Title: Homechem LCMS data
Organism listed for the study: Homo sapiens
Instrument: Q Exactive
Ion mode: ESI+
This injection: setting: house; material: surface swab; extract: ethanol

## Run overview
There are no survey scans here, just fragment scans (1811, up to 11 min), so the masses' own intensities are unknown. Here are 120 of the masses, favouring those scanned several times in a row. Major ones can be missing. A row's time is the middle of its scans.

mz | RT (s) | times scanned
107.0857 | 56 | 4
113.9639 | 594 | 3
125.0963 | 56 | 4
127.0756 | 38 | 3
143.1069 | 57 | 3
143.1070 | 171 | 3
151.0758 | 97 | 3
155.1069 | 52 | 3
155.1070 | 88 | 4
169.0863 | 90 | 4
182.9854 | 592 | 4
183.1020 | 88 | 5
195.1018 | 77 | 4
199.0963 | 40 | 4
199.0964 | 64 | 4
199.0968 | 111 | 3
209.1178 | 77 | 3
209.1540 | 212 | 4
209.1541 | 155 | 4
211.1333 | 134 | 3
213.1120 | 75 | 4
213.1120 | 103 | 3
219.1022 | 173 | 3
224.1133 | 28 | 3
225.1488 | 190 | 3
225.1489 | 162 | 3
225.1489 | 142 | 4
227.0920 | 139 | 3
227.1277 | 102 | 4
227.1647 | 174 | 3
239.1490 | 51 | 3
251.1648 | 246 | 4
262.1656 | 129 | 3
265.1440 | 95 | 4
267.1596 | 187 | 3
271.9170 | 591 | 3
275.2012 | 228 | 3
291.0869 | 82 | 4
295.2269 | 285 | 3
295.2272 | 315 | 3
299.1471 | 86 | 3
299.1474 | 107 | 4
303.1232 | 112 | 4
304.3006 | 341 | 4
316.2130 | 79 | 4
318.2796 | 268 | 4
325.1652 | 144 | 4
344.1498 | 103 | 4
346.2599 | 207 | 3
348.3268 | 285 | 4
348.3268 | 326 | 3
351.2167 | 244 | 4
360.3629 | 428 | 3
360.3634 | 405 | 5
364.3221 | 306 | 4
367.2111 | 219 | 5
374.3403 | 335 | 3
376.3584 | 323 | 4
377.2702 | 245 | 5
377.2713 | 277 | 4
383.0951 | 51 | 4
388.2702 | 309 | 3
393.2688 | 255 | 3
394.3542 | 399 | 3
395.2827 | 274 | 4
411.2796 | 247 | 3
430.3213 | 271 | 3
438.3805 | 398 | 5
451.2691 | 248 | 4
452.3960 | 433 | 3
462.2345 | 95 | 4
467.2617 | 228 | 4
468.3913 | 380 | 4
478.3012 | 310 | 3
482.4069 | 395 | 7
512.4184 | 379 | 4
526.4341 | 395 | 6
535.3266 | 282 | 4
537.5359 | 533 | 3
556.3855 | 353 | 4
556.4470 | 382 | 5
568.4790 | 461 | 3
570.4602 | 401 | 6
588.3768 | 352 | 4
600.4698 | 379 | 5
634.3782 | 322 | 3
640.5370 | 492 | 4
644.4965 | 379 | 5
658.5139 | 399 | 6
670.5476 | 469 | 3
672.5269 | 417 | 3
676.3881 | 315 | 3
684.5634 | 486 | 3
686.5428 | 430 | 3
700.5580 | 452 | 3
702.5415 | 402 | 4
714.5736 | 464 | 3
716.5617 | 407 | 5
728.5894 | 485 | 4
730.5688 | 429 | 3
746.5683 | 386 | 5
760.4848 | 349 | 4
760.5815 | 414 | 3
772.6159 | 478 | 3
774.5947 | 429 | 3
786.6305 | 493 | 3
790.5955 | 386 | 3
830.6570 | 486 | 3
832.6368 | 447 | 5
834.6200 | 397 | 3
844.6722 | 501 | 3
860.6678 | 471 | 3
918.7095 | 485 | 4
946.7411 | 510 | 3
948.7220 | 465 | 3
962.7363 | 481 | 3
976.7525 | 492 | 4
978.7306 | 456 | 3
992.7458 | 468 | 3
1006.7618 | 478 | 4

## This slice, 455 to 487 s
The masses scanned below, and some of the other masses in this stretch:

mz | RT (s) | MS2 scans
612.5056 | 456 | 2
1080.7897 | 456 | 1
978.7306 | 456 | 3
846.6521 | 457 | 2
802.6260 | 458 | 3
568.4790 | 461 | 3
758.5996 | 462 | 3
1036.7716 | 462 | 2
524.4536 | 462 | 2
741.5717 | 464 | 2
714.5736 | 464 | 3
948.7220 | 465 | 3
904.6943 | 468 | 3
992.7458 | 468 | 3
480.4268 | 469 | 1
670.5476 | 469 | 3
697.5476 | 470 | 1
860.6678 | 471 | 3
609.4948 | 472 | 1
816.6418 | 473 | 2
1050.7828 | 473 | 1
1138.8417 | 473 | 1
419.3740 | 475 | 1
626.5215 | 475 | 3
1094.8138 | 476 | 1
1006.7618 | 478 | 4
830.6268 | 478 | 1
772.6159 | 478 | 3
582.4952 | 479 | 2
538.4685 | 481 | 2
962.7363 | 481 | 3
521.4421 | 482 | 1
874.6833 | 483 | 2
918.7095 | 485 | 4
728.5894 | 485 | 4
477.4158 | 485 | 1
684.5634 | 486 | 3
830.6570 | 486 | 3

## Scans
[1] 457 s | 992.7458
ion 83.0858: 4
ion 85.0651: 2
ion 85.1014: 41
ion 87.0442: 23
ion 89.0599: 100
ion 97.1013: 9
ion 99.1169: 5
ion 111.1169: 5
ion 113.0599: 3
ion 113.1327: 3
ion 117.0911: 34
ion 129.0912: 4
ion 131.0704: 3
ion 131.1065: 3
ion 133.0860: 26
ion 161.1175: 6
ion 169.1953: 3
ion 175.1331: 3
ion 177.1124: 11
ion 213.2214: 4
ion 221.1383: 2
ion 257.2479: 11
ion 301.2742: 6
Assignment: [M+NH4]+ of C50H102O17; a weak lead is CCCCCCCCCCCCCCCCCCOCCOCCOCCOCCOCCOCCOCCOCCOCCOCCOCCOCCOCCOCCOCCOCCO or something close to it.
Peak formulas, by exact mass: 301.2742: C18H37O3+ | 257.2479: C16H33O2+ | 177.1124: C8H17O4+ | 161.1175: C8H17O3+ | 133.0860: C6H13O3+ | 117.0911: C6H13O2+ | 111.1169: C8H15+ | 99.1169: C7H15+ | 97.1013: C7H13+ | 89.0599: C4H9O2+ | 87.0442: C4H7O2+ | 85.1014: C6H13+ | 83.0858: C6H11+

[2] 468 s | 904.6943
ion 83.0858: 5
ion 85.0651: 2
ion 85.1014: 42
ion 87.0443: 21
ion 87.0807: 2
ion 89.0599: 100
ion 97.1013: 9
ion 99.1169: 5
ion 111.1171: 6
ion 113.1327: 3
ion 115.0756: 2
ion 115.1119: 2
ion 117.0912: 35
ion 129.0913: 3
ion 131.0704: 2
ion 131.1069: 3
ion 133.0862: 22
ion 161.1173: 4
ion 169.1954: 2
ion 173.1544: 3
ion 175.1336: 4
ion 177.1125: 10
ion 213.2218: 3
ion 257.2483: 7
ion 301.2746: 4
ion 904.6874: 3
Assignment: Likely formula C46H94O15 ([M+NH4]+, ion C46H98NO15+).
Candidates for C46H94O15 [M+NH4]+, with the chance of each: 0.48 CCCCCCCCCCCCCCCCCCOCCOCCOCCOCCOCCOCCOCCOCCOCCOCCOCCOCCOCCOCCO | 0.52 other
Peak formulas, by exact mass: 904.6874: precursor | 301.2746: C18H37O3+ | 257.2483: C16H33O2+ | 177.1125: C8H17O4+ | 133.0862: C6H13O3+ | 117.0912: C6H13O2+ | 111.1171: C8H15+ | 99.1169: C7H15+ | 97.1013: C7H13+ | 89.0599: C4H9O2+ | 87.0443: C4H7O2+ | 85.1014: C6H13+ | 83.0858: C6H11+

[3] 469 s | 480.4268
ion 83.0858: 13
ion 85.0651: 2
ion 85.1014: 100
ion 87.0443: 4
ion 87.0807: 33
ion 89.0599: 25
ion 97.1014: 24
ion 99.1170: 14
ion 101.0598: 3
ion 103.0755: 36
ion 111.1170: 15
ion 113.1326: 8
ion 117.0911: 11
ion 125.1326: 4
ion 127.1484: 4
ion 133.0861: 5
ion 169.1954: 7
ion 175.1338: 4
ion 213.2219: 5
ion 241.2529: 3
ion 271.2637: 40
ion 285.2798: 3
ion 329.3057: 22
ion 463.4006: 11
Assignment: Likely formula C26H54O6 ([M+NH4]+, ion C26H58NO6+).
Candidates for C26H54O6 [M+NH4]+, with the chance of each: 0.10 CCCCCCCCCCCCOCCOCC(C)OCC(C)OCC(C)OCC(C)O (in silico) | 0.90 other
Peak formulas, by exact mass: 463.4006: C26H55O6+ | 213.2219: C14H29O+ | 175.1338: C9H19O3+ | 169.1954: C12H25+ | 127.1484: C9H19+ | 117.0911: C6H13O2+ | 113.1326: C8H17+ | 111.1170: C8H15+ | 103.0755: C5H11O2+ | 99.1170: C7H15+ | 97.1014: C7H13+ | 87.0807: C5H11O+ | 87.0443: C4H7O2+ | 85.1014: C6H13+ | 83.0858: C6H11+

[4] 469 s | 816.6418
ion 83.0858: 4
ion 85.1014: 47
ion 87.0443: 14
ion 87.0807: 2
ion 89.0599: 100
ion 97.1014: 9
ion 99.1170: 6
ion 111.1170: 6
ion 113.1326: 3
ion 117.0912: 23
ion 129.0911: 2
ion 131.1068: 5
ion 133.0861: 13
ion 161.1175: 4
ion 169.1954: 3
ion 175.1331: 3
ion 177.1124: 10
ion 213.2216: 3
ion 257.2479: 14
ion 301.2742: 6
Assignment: [M+NH4]+ of C42H86O13; a weak lead is CCCCCCCCCCCCCOCCOCCOCCOCCOCCOCCOCCOCCOCCOCCOCCOCCOCCCCC or something close to it. Likely class: Organooxygen compounds.
Peak formulas, by exact mass: 301.2742: C18H37O3+ | 257.2479: C16H33O2+ | 177.1124: C8H17O4+ | 133.0861: C6H13O3+ | 131.1068: C7H15O2+ | 117.0912: C6H13O2+ | 111.1170: C8H15+ | 99.1170: C7H15+ | 97.1014: C7H13+ | 89.0599: C4H9O2+ | 87.0443: C4H7O2+ | 85.1014: C6H13+ | 83.0858: C6H11+

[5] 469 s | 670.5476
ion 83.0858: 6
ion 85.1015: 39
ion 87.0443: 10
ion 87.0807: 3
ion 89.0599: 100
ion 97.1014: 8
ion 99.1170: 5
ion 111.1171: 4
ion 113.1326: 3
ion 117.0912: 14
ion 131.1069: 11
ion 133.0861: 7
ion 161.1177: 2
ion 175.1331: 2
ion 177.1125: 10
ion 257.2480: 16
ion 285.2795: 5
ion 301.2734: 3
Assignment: [M+NH4]+ of C35H72O10; a weak lead is CCCCCCCCCCCCCCOCC(C)OCC(C)OCC(C)OCCOCCOCCOCCOCCOCCO or something close to it.
Peak formulas, by exact mass: 285.2795: C18H37O2+ | 257.2480: C16H33O2+ | 131.1069: C7H15O2+ | 117.0912: C6H13O2+ | 111.1171: C8H15+ | 99.1170: C7H15+ | 97.1014: C7H13+ | 87.0443: C4H7O2+ | 85.1015: C6H13+ | 83.0858: C6H11+

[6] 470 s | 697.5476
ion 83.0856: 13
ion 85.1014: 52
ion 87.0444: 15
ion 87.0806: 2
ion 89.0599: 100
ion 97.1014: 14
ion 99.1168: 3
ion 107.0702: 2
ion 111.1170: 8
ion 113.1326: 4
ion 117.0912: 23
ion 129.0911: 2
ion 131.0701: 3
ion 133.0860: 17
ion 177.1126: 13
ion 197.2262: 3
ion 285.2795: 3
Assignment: [M+H]+ of C37H76O11; a weak lead is CCCCCCCCCCCCCCCCCOCCOCCOCCOCCOCCOCCOCCOCCOCCOCCO or something close to it.
Peak formulas, by exact mass: 117.0912: C6H13O2+ | 111.1170: C8H15+ | 97.1014: C7H13+ | 87.0444: C4H7O2+ | 85.1014: C6H13+ | 83.0856: C6H11+

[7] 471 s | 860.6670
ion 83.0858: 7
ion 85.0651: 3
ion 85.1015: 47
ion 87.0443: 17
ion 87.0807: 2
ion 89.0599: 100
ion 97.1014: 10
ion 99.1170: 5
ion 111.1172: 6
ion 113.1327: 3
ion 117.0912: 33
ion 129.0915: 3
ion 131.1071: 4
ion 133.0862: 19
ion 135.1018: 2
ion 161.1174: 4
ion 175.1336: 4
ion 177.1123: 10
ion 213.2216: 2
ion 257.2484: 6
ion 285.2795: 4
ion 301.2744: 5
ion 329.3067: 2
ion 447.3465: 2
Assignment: [M+NH4]+ of C44H90O14; a weak lead is CCCCCCCCCCCCCCCCCCOCCOCCOCCOCCOCCOCCOCCOCCOCCOCCOCCOCCOCCO or something close to it. Likely class: Organooxygen compounds.
Peak formulas, by exact mass: 301.2744: C18H37O3+ | 285.2795: C18H37O2+ | 257.2484: C16H33O2+ | 177.1123: C8H17O4+ | 175.1336: C9H19O3+ | 133.0862: C6H13O3+ | 117.0912: C6H13O2+ | 111.1172: C8H15+ | 99.1170: C7H15+ | 97.1014: C7H13+ | 89.0599: C4H9O2+ | 87.0443: C4H7O2+ | 85.1015: C6H13+ | 83.0858: C6H11+

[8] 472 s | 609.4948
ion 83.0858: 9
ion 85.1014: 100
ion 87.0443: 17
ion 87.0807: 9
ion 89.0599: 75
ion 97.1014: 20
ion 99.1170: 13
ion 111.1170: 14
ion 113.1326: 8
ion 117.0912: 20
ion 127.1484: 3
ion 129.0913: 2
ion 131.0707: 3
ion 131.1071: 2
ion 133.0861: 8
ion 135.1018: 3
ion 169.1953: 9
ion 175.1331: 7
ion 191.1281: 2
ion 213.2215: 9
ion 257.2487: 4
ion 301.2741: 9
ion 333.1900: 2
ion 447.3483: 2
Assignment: [M+H]+ of C33H68O9; a weak lead is CCCCCCCCCCCCOCC(C)OCC(C)OCC(C)OCC(C)OCC(C)OCCOCCOCCO or something close to it.
Peak formulas, by exact mass: 301.2741: C18H37O3+ | 257.2487: C16H33O2+ | 213.2215: C14H29O+ | 175.1331: C9H19O3+ | 169.1953: C12H25+ | 117.0912: C6H13O2+ | 113.1326: C8H17+ | 111.1170: C8H15+ | 99.1170: C7H15+ | 97.1014: C7H13+ | 87.0807: C5H11O+ | 87.0443: C4H7O2+ | 85.1014: C6H13+ | 83.0858: C6H11+

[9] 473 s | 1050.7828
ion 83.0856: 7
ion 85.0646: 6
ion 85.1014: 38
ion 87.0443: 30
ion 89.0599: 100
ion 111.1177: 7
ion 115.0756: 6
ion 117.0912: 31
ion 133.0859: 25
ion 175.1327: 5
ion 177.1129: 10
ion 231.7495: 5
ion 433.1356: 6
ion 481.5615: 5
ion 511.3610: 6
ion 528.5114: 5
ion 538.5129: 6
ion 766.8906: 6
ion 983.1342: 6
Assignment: Low-mass fragments fit 133.0859 C6H13O3+, 117.0912 C6H13O2+, 115.0756 C6H11O2+, 89.0599 C4H9O2+, 87.0443 C4H7O2+, 85.1014 C6H13+, 83.0856 C6H11+. Commonly read as 133.0859 (polyethylene glycol unit), 89.0599 (polyethylene glycol unit), though other structures fit. Formula: undetermined. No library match.

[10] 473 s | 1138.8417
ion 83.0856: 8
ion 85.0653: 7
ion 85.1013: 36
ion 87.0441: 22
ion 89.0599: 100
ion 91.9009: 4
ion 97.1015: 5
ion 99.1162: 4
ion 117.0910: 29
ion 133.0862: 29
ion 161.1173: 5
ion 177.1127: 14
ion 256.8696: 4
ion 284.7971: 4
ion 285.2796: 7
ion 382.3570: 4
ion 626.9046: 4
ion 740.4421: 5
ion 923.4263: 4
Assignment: Low-mass fragments fit 161.1173 C8H17O3+, 133.0862 C6H13O3+, 117.0910 C6H13O2+, 89.0599 C4H9O2+, 87.0441 C4H7O2+, 85.1013 C6H13+, 85.0653 C5H9O+, 83.0856 C6H11+. Commonly read as 133.0862 (polyethylene glycol unit), 89.0599 (polyethylene glycol unit), though other structures fit. Formula: undetermined. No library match.

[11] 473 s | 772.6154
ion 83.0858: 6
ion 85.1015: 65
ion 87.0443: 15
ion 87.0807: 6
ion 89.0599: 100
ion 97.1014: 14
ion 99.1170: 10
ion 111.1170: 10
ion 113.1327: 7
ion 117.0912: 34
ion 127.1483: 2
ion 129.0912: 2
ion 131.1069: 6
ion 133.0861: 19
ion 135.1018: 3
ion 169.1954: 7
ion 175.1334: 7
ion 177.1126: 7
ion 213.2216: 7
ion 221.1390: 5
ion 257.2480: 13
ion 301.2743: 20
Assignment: [M+NH4]+ of C40H82O12; a weak lead is CCCCCCCCCCCCCCCCCCOCCOCCOCCOCCOCCOCCOCCOCCOCCOCCOCCO or something close to it.
Peak formulas, by exact mass: 301.2743: C18H37O3+ | 257.2480: C16H33O2+ | 221.1390: C10H21O5+ | 213.2216: C14H29O+ | 177.1126: C8H17O4+ | 175.1334: C9H19O3+ | 169.1954: C12H25+ | 133.0861: C6H13O3+ | 131.1069: C7H15O2+ | 117.0912: C6H13O2+ | 113.1327: C8H17+ | 111.1170: C8H15+ | 99.1170: C7H15+ | 97.1014: C7H13+ | 89.0599: C4H9O2+ | 87.0807: C5H11O+ | 87.0443: C4H7O2+ | 85.1015: C6H13+ | 83.0858: C6H11+

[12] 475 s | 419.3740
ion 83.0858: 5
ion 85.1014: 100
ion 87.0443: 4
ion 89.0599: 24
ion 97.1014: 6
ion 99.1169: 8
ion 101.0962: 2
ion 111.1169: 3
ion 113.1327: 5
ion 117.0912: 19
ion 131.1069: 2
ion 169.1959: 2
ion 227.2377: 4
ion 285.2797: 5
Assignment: [M+H]+ of C24H50O5; a weak lead is CCCCCCCCCCCCOCC(C)OCC(C)OCC(C)OCC(C)O or something close to it.
Peak formulas, by exact mass: 285.2797: C18H37O2+ | 117.0912: C6H13O2+ | 113.1327: C8H17+ | 99.1169: C7H15+ | 97.1014: C7H13+ | 85.1014: C6H13+ | 83.0858: C6H11+

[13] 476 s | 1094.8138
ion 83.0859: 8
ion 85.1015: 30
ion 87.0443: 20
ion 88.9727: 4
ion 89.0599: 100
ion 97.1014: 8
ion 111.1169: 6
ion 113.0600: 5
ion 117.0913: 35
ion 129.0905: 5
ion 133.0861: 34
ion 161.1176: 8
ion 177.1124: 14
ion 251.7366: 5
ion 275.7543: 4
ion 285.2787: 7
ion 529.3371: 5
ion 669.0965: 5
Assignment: Best ion formula, uncertain: C62H112NO14+. Another ion of the same compound would help confirm this.
Peak formulas, by exact mass: 285.2787: C18H37O2+ | 161.1176: C8H17O3+ | 129.0905: C7H13O2+ | 117.0913: C6H13O2+ | 113.0600: C6H9O2+ | 111.1169: C8H15+ | 97.1014: C7H13+ | 87.0443: C4H7O2+ | 85.1015: C6H13+ | 83.0859: C6H11+

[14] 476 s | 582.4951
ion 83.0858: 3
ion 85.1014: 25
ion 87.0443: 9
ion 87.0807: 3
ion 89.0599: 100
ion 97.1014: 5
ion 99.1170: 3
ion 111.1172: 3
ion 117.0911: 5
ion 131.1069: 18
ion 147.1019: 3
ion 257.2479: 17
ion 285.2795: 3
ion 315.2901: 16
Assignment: [M+NH4]+ of C31H64O8; a weak lead is CCCCCCCCCCCCCCOCC(C)OCC(C)OCC(C)OCCOCCOCCOCCO or something close to it.
Peak formulas, by exact mass: 315.2901: C19H39O3+ | 257.2479: C16H33O2+ | 131.1069: C7H15O2+ | 117.0911: C6H13O2+ | 97.1014: C7H13+ | 87.0443: C4H7O2+ | 85.1014: C6H13+

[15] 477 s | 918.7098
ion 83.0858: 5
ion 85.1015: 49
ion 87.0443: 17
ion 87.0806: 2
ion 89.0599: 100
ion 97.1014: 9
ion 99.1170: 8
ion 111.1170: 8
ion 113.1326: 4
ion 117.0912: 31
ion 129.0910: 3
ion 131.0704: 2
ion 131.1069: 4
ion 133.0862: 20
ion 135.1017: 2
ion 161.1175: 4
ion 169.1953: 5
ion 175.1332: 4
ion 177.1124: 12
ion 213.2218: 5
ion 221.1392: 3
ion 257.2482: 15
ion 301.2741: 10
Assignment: Low-mass fragments fit 133.0862 C6H13O3+, 117.0912 C6H13O2+, 111.1170 C8H15+, 99.1170 C7H15+, 97.1014 C7H13+, 89.0599 C4H9O2+, 87.0443 C4H7O2+, 85.1015 C6H13+, 83.0858 C6H11+. Commonly read as 133.0862 (polyethylene glycol unit), 89.0599 (polyethylene glycol unit), though other structures fit. Formula: undetermined. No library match.

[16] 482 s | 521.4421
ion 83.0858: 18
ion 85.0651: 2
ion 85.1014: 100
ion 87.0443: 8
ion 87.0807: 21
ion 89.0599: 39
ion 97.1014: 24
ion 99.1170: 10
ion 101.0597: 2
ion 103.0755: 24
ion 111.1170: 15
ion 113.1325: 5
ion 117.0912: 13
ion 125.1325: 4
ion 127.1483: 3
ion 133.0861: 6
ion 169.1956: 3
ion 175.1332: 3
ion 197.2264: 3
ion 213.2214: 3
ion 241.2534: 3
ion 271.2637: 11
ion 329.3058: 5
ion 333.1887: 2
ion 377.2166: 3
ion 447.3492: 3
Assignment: Likely formula C29H60O7 ([M+H]+, ion C29H61O7+).
Candidates for C29H60O7 [M+H]+, with the chance of each: 0.16 CCCCCCCCCCCCCCOCC(C)OCC(C)OCC(C)OCCOCCOCCO | 0.84 other
Peak formulas, by exact mass: 329.3058: C20H41O3+ | 271.2637: C17H35O2+ | 125.1325: C9H17+ | 117.0912: C6H13O2+ | 113.1325: C8H17+ | 111.1170: C8H15+ | 103.0755: C5H11O2+ | 99.1170: C7H15+ | 97.1014: C7H13+ | 87.0807: C5H11O+ | 87.0443: C4H7O2+ | 85.1014: C6H13+ | 83.0858: C6H11+

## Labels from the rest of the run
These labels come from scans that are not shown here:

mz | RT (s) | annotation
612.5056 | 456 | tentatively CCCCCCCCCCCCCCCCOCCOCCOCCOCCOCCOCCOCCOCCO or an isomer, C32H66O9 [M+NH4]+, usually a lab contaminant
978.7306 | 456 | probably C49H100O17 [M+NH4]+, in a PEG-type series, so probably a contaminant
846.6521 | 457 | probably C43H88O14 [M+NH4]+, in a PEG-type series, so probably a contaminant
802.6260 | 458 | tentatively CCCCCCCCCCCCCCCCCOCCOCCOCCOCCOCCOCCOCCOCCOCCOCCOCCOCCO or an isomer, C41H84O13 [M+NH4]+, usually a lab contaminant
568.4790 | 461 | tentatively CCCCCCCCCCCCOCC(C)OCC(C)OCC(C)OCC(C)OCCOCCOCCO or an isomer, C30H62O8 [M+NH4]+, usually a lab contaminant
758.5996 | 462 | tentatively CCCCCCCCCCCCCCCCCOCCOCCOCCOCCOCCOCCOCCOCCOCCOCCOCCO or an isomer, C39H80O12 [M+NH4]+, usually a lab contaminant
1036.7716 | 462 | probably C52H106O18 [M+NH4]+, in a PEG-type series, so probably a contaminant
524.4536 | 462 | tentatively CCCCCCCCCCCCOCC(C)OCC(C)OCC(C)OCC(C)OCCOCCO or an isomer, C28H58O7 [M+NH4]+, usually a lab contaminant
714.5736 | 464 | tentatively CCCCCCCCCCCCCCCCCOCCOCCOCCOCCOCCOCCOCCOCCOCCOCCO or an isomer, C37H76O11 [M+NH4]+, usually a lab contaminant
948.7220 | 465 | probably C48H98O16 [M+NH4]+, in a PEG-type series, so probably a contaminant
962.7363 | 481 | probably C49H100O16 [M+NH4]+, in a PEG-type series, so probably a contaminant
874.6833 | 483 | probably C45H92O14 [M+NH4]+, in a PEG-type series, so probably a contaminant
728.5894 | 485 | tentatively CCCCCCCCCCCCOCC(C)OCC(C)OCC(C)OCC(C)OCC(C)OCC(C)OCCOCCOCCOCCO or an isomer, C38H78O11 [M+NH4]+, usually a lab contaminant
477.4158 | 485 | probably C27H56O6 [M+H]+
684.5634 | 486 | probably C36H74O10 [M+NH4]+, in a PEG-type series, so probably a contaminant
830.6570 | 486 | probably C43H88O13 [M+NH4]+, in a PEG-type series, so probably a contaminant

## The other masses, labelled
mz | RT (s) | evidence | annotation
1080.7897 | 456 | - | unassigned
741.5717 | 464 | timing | probably [M+H]+ of the molecule that gives 758.5996 (C39H80O12), usually a lab contaminant
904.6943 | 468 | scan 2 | probably C46H94O15 [M+NH4]+, in a PEG-type series, so probably a contaminant
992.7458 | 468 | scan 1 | tentatively CCCCCCCCCCCCCCCCCCOCCOCCOCCOCCOCCOCCOCCOCCOCCOCCOCCOCCOCCOCCOCCOCCO or an isomer, C50H102O17 [M+NH4]+, usually a lab contaminant
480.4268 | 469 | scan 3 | probably C26H54O6 [M+NH4]+, in a PEG-type series, so probably a contaminant
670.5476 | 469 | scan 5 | tentatively CCCCCCCCCCCCCCOCC(C)OCC(C)OCC(C)OCCOCCOCCOCCOCCOCCO or an isomer, C35H72O10 [M+NH4]+, usually a lab contaminant
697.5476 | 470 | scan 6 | tentatively CCCCCCCCCCCCCCCCCOCCOCCOCCOCCOCCOCCOCCOCCOCCOCCO or an isomer, C37H76O11 [M+H]+, usually a lab contaminant
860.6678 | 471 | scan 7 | tentatively CCCCCCCCCCCCCCCCCCOCCOCCOCCOCCOCCOCCOCCOCCOCCOCCOCCOCCOCCO or an isomer, C44H90O14 [M+NH4]+, usually a lab contaminant
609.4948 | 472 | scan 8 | tentatively CCCCCCCCCCCCOCC(C)OCC(C)OCC(C)OCC(C)OCC(C)OCCOCCOCCO or an isomer, C33H68O9 [M+H]+, usually a lab contaminant
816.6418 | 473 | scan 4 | tentatively CCCCCCCCCCCCCOCCOCCOCCOCCOCCOCCOCCOCCOCCOCCOCCOCCOCCCCC or an isomer, C42H86O13 [M+NH4]+, usually a lab contaminant
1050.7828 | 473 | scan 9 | unassigned
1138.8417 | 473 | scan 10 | unassigned
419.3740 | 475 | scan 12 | tentatively CCCCCCCCCCCCOCC(C)OCC(C)OCC(C)OCC(C)O or an isomer, C24H50O5 [M+H]+, usually a lab contaminant
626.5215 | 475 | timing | probably [M+NH4]+ of the molecule that gives 609.4948 (C33H68O9), usually a lab contaminant
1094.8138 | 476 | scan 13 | tentatively C62H112NO14+
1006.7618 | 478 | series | probably a PEG-type polymer or detergent, one of a series 44.026 Da apart in neutral mass
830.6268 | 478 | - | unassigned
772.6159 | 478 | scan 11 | tentatively CCCCCCCCCCCCCCCCCCOCCOCCOCCOCCOCCOCCOCCOCCOCCOCCOCCO or an isomer, C40H82O12 [M+NH4]+, usually a lab contaminant
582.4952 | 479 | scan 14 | tentatively CCCCCCCCCCCCCCOCC(C)OCC(C)OCC(C)OCCOCCOCCOCCO or an isomer, C31H64O8 [M+NH4]+, usually a lab contaminant
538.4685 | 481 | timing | probably [M+NH4]+ of the molecule that gives 521.4421 (C29H60O7)
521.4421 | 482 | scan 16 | probably C29H60O7 [M+H]+
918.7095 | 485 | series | probably a PEG-type polymer or detergent, one of a series 44.026 Da apart in neutral mass

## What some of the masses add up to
- At 462 s, 2 masses probably come from one molecule, tentatively CCCCCCCCCCCCCCCCCOCCOCCOCCOCCOCCOCCOCCOCCOCCOCCOCCO or an isomer (C39H80O12), usually a lab contaminant: 758.5996 [M+NH4]+ and 741.5717 [M+H]+.
- At 472 s, 2 masses probably come from one molecule, tentatively CCCCCCCCCCCCOCC(C)OCC(C)OCC(C)OCC(C)OCC(C)OCCOCCOCCO or an isomer (C33H68O9), usually a lab contaminant: 609.4948 [M+H]+ and 626.5215 [M+NH4]+.
- At 482 s, 2 masses probably come from one molecule, C29H60O7: 521.4421 [M+H]+ and 538.4685 [M+NH4]+.